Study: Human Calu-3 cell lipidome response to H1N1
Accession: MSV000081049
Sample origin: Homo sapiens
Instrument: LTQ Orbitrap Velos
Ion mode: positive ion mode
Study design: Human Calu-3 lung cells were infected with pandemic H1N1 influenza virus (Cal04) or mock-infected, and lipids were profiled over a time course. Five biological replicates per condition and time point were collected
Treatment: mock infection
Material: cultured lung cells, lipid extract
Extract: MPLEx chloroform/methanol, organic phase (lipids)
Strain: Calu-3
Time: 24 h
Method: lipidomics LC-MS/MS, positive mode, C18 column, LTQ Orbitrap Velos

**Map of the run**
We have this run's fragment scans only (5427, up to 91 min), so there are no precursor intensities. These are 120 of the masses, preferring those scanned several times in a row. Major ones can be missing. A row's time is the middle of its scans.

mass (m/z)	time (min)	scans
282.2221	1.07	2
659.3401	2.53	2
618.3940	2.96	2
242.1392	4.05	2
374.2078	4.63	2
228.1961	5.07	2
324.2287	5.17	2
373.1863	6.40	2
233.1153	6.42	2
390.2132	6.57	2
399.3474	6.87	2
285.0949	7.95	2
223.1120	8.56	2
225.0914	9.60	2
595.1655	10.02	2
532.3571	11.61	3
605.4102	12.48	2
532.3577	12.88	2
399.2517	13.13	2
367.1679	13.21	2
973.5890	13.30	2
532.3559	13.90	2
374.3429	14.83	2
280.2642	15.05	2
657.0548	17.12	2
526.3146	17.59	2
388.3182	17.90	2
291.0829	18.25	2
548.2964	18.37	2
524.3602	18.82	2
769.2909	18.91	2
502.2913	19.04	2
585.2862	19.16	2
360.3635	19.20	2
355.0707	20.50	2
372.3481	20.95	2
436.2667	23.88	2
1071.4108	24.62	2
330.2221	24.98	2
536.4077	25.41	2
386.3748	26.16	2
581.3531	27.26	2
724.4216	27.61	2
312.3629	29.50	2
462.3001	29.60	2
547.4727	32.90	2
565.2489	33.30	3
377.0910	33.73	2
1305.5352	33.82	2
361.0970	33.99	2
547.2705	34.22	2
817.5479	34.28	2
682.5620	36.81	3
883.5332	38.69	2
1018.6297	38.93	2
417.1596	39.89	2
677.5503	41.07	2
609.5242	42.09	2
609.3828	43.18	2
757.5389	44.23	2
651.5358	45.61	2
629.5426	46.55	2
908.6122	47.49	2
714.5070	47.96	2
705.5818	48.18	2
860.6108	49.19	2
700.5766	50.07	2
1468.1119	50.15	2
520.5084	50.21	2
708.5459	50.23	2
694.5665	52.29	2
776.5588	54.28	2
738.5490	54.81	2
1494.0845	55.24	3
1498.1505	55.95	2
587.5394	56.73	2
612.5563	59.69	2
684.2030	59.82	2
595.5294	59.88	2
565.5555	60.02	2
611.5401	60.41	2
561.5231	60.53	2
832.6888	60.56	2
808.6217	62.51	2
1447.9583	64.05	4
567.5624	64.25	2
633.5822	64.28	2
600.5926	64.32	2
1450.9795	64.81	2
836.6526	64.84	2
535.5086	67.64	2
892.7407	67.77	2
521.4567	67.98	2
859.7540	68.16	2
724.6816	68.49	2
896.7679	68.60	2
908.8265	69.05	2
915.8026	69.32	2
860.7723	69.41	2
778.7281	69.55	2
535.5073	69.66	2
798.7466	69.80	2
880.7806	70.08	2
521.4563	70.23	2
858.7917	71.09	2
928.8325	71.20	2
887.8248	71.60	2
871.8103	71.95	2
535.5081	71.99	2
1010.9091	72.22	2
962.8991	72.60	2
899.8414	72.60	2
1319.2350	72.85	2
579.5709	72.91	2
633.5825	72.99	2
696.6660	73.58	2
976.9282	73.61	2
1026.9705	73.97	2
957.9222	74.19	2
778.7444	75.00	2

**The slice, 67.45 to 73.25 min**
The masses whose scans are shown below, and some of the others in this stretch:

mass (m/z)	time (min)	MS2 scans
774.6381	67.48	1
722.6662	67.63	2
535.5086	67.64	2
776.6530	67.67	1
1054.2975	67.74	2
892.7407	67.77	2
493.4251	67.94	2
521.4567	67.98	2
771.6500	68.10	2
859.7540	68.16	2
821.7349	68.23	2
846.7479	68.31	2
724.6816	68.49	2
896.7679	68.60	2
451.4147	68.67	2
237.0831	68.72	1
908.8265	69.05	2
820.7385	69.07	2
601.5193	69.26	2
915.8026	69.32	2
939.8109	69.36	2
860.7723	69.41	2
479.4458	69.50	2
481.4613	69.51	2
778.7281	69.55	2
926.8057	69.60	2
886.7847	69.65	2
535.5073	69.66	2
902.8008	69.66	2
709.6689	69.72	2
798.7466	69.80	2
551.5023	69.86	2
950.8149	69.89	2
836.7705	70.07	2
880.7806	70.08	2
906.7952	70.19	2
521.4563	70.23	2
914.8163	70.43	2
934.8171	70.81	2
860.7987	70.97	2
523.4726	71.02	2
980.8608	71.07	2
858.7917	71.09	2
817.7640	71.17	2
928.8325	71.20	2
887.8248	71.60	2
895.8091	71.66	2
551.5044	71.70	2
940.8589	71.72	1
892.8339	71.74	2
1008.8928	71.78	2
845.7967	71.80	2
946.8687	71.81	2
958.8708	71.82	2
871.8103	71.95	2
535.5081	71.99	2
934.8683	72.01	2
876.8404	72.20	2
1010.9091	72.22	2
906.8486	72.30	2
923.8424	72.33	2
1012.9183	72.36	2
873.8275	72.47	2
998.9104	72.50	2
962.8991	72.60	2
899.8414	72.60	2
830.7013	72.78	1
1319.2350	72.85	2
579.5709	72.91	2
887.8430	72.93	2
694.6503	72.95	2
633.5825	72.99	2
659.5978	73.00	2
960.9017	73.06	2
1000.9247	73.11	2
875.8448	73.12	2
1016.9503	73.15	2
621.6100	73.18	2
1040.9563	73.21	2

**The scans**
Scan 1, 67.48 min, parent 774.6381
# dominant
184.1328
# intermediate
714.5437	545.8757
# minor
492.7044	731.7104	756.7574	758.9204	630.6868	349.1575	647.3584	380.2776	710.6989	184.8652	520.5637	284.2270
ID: Best ion formula, uncertain: C44H89NO7P+. A better scan would help confirm this.

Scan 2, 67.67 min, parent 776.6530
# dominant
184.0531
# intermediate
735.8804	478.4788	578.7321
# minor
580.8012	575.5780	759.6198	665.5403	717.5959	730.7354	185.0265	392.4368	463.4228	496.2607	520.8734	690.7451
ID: Best ion formula, uncertain: C44H91NO7P+. (p = 0.55)

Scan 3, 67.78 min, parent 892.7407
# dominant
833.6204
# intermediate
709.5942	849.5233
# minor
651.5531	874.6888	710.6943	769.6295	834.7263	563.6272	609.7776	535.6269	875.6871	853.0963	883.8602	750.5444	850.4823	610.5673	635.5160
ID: Best ion formula, uncertain: C57H98NO6+.

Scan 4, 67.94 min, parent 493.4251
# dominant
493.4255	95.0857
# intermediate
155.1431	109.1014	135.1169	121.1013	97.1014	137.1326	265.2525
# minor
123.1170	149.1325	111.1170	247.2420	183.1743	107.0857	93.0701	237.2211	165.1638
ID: Assigned product ions: 155.1431 C10H19O+, 135.1169 C10H15+, 121.1013 C9H13+, 109.1014 C8H13+, 97.1014 C7H13+, 95.0857 C7H11+. Composition C31H57O4+; not identified further. (p = 0.98)

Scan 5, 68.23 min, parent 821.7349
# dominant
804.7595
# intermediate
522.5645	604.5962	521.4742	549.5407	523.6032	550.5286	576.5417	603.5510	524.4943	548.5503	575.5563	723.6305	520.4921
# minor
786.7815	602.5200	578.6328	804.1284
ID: Best ion formula, uncertain: C50H97N2O6+. This ion alone may not settle the call.

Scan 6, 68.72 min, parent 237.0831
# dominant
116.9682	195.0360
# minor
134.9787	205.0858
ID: Reads as inorganic or metal-containing ion. (p = 0.93)

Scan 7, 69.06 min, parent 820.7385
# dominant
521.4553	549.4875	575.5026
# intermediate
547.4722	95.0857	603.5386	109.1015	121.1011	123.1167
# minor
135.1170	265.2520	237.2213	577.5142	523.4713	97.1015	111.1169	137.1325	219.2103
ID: Assigned product ions: 549.4875 C35H65O4+, 521.4553 C33H61O4+. Level 3: TG 48:2 | C51H94O6 | [M+NH4]+.

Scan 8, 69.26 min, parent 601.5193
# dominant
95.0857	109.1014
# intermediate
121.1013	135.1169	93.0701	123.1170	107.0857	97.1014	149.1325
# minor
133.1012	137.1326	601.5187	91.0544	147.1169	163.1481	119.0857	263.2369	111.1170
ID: Assigned ions: 109.1014 C8H13+, 95.0857 C7H11+. Likely formula C39H70O5 ([M+H-H2O]+, ion C39H69O4+). (p = 0.84)

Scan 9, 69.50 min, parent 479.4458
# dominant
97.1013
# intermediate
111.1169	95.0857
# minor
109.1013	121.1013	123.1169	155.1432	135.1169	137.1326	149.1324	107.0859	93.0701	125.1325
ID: Fragment formulas: 111.1169 C8H15+, 97.1013 C7H13+. Best ion formula, uncertain: C31H59O3+. (p = 0.82)

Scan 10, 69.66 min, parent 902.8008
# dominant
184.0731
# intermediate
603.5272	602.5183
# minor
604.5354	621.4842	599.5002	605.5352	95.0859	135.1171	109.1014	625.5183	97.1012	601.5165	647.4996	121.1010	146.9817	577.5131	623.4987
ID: Small ions: 135.1171 C10H15+, 121.1010 C9H13+, 109.1014 C8H13+, 97.1012 C7H13+, 95.0859 C7H11+.

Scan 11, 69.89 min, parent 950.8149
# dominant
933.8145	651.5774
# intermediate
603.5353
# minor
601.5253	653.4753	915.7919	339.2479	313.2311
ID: Fragments: 653.4753 C41H65O6+, 603.5353 C39H71O4+. Best ion formula, uncertain: C61H108NO6+. (p = 0.87)

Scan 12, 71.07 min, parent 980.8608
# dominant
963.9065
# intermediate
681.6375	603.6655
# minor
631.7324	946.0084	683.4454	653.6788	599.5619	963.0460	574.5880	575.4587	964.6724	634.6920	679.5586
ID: Best ion formula, uncertain: C63H114NO6+. A better scan would help confirm this. Much of the strong signal is not assigned to this ion.

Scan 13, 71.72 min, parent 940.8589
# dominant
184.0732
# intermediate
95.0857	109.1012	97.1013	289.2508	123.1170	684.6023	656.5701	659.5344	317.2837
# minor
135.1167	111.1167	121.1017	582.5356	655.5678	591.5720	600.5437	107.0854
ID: Small ions: 135.1167 C10H15+, 123.1170 C9H15+, 109.1012 C8H13+, 97.1013 C7H13+, 95.0857 C7H11+.

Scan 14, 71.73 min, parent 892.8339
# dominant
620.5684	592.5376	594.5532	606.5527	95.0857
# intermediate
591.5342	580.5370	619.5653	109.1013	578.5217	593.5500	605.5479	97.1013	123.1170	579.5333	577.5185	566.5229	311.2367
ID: Assigned ions: 591.5342 C38H71O4+, 95.0857 C7H11+. triacylglycerol; TG 53:1; C56H106O6; [M+NH4]+. Sum composition; the individual chains are not resolved.

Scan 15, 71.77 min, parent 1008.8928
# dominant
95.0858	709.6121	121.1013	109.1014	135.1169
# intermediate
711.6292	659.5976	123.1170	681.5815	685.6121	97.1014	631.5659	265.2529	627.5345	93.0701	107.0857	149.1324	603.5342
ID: Peaks explained: 711.6292 C47H83O4+, 709.6121 C47H81O4+, 135.1169 C10H15+, 121.1013 C9H13+, 109.1014 C8H13+, 95.0858 C7H11+. Level 3: TG 62:6 | C65H114O6 | [M+NH4]+.

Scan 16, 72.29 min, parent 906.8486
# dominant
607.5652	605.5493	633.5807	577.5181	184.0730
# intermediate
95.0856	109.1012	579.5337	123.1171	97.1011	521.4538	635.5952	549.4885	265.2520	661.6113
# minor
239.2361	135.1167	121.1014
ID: Fragments: 633.5807 C41H77O4+, 607.5652 C39H75O4+, 605.5493 C39H73O4+, 577.5181 C37H69O4+, 109.1012 C8H13+, 95.0856 C7H11+. Level 3: TG 54:1 | C57H108O6 | [M+NH4]+. Only the total of carbons and double bonds is known.

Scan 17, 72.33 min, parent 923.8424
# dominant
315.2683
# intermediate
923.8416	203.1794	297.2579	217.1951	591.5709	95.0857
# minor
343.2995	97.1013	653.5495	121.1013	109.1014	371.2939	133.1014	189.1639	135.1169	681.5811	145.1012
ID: Small ions: 133.1014 C10H13+, 121.1013 C9H13+, 109.1014 C8H13+, 97.1013 C7H13+, 95.0857 C7H11+.

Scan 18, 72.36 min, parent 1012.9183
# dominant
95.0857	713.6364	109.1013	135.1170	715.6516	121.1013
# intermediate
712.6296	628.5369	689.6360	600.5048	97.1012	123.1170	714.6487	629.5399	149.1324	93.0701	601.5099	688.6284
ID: Best ion formula, uncertain: C65H120NO6+. What was isolated is the M+2 isotope of that ion. (p = 0.68)

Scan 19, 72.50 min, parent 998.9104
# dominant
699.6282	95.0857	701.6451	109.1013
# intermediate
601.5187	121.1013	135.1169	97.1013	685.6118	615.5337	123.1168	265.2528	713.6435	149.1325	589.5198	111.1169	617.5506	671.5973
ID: Peaks explained: 699.6282 C46H83O4+, 95.0857 C7H11+. Lipid: TG 61:4 (C64H116O6, [M+NH4]+).

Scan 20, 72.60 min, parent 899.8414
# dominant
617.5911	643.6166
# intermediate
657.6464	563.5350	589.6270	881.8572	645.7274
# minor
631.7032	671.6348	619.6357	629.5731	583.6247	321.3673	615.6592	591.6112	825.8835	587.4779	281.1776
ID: Best ion formula, uncertain: C59H111O5+. This ion alone may not settle the call.

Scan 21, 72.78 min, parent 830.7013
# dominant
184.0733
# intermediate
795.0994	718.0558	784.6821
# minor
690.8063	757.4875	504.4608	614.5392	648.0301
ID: [M+H]+ of PC O-40:1, C48H96NO7P (rule-based lipid annotation). Sum composition; the individual chains are not resolved.

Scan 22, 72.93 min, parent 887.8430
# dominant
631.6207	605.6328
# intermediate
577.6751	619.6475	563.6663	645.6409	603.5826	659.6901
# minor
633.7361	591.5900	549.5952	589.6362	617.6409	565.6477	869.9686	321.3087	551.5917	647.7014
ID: Best ion formula, uncertain: C58H111O5+. A better scan would help confirm this.

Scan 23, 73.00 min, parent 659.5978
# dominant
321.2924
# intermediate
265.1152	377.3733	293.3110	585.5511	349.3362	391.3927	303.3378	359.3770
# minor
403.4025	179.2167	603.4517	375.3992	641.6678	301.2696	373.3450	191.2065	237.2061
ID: Best ion formula, uncertain: C43H79O4+. A better scan would help confirm this.

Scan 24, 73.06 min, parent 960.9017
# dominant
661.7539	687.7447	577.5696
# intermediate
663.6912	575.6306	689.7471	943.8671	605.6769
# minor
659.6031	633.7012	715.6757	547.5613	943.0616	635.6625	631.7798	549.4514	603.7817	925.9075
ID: Best ion formula, uncertain: C61H118NO6+. A better scan would help confirm this.

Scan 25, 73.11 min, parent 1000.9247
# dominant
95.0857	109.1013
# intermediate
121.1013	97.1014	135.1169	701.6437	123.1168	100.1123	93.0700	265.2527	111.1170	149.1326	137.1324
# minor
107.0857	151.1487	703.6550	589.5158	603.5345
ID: Fragment formulas: 109.1013 C8H13+, 95.0857 C7H11+. Best ion formula, uncertain: C64H122NO6+. (p = 0.62)

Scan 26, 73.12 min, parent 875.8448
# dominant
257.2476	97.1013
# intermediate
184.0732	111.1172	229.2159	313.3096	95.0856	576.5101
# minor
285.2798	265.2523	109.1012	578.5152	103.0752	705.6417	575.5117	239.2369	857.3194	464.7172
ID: Small ions: 111.1172 C8H15+, 109.1012 C8H13+, 97.1013 C7H13+, 95.0856 C7H11+.

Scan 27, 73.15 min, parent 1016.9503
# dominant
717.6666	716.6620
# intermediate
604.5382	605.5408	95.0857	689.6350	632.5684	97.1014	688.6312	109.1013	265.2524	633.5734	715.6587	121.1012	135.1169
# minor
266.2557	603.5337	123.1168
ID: Composition C65H124NO6+; not identified further. (p = 0.93) Class: Glycerolipids. What was isolated is the M+2 isotope of that ion.

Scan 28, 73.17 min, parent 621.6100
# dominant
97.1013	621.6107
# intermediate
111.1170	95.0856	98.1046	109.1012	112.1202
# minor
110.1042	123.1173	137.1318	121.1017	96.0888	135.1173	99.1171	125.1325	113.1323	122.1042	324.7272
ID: Candidate ion formulas, none certain: C43H77N2+, score 0.14. Small ions: 123.1173 C9H15+, 111.1170 C8H15+, 109.1012 C8H13+, 97.1013 C7H13+, 95.0856 C7H11+.

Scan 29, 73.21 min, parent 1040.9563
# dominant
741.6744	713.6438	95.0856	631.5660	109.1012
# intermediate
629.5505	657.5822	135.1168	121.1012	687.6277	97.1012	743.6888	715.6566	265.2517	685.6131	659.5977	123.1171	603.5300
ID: Peaks explained: 741.6744 C49H89O4+, 713.6438 C47H85O4+, 631.5660 C41H75O4+, 629.5505 C41H73O4+, 109.1012 C8H13+, 95.0856 C7H11+. Best ion formula, uncertain: C67H126NO6+.

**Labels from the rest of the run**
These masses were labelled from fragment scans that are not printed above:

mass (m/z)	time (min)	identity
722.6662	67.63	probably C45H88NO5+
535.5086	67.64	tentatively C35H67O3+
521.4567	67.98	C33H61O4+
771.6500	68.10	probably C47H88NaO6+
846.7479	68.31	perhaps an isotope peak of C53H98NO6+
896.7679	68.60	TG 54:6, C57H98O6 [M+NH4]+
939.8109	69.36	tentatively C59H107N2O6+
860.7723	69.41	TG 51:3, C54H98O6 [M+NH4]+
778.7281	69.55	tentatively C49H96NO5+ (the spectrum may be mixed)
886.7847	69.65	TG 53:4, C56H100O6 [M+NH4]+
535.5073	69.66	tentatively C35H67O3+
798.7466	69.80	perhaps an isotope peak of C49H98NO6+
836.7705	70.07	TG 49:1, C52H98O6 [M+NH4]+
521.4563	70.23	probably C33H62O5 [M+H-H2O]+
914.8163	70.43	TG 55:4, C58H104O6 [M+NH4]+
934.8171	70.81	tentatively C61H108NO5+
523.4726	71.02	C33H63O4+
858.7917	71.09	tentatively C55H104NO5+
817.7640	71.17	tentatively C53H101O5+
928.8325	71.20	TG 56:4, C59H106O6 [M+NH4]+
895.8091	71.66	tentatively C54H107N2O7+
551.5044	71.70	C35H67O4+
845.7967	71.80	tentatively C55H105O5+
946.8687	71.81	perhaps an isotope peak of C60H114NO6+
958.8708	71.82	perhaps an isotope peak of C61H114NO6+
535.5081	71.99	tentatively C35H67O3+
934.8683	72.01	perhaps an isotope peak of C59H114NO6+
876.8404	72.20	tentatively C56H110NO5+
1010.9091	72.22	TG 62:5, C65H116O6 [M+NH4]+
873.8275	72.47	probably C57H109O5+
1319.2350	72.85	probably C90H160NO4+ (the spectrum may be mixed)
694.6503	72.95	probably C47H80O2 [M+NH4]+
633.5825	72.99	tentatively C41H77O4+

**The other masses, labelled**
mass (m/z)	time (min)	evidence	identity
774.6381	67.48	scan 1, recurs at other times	tentatively C44H89NO7P+ (perhaps background, or a peak's tail)
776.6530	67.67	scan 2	tentatively C44H91NO7P+
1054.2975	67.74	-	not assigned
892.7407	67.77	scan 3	tentatively C57H98NO6+
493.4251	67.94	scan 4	C31H57O4+
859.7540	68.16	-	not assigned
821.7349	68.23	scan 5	tentatively C50H97N2O6+
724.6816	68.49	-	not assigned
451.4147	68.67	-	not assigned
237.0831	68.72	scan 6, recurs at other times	probably an inorganic or metal-containing ion (perhaps background, or a peak's tail)
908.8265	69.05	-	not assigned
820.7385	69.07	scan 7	TG 48:2, C51H94O6 [M+NH4]+
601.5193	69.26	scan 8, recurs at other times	probably C39H70O5 [M+H-H2O]+ (perhaps background, or a peak's tail)
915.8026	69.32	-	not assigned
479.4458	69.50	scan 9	tentatively C31H59O3+
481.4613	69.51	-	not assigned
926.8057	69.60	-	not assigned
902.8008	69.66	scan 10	not assigned
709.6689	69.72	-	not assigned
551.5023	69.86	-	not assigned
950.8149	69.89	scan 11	tentatively C61H108NO6+
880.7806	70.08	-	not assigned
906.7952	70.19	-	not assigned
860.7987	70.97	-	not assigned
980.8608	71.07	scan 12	tentatively C63H114NO6+ (the spectrum may be mixed)
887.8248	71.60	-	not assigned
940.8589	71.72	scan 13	not assigned
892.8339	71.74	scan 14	TG 53:1, C56H106O6 [M+NH4]+
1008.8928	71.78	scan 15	TG 62:6, C65H114O6 [M+NH4]+
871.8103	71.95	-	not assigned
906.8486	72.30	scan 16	TG 54:1, C57H108O6 [M+NH4]+
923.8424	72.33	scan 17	not assigned
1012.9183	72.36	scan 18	perhaps an isotope peak of C65H120NO6+
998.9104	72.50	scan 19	TG 61:4, C64H116O6 [M+NH4]+
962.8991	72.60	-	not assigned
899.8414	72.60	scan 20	tentatively C59H111O5+
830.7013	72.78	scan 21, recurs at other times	PC O-40:1, C48H96NO7P [M+H]+ (perhaps background, or a peak's tail)
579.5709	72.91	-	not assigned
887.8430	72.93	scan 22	tentatively C58H111O5+
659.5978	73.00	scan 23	tentatively C43H79O4+
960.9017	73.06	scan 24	tentatively C61H118NO6+
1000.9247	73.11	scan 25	tentatively C64H122NO6+
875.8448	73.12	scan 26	not assigned
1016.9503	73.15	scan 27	perhaps an isotope peak of C65H124NO6+
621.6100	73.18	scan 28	not assigned
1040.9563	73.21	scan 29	tentatively C67H126NO6+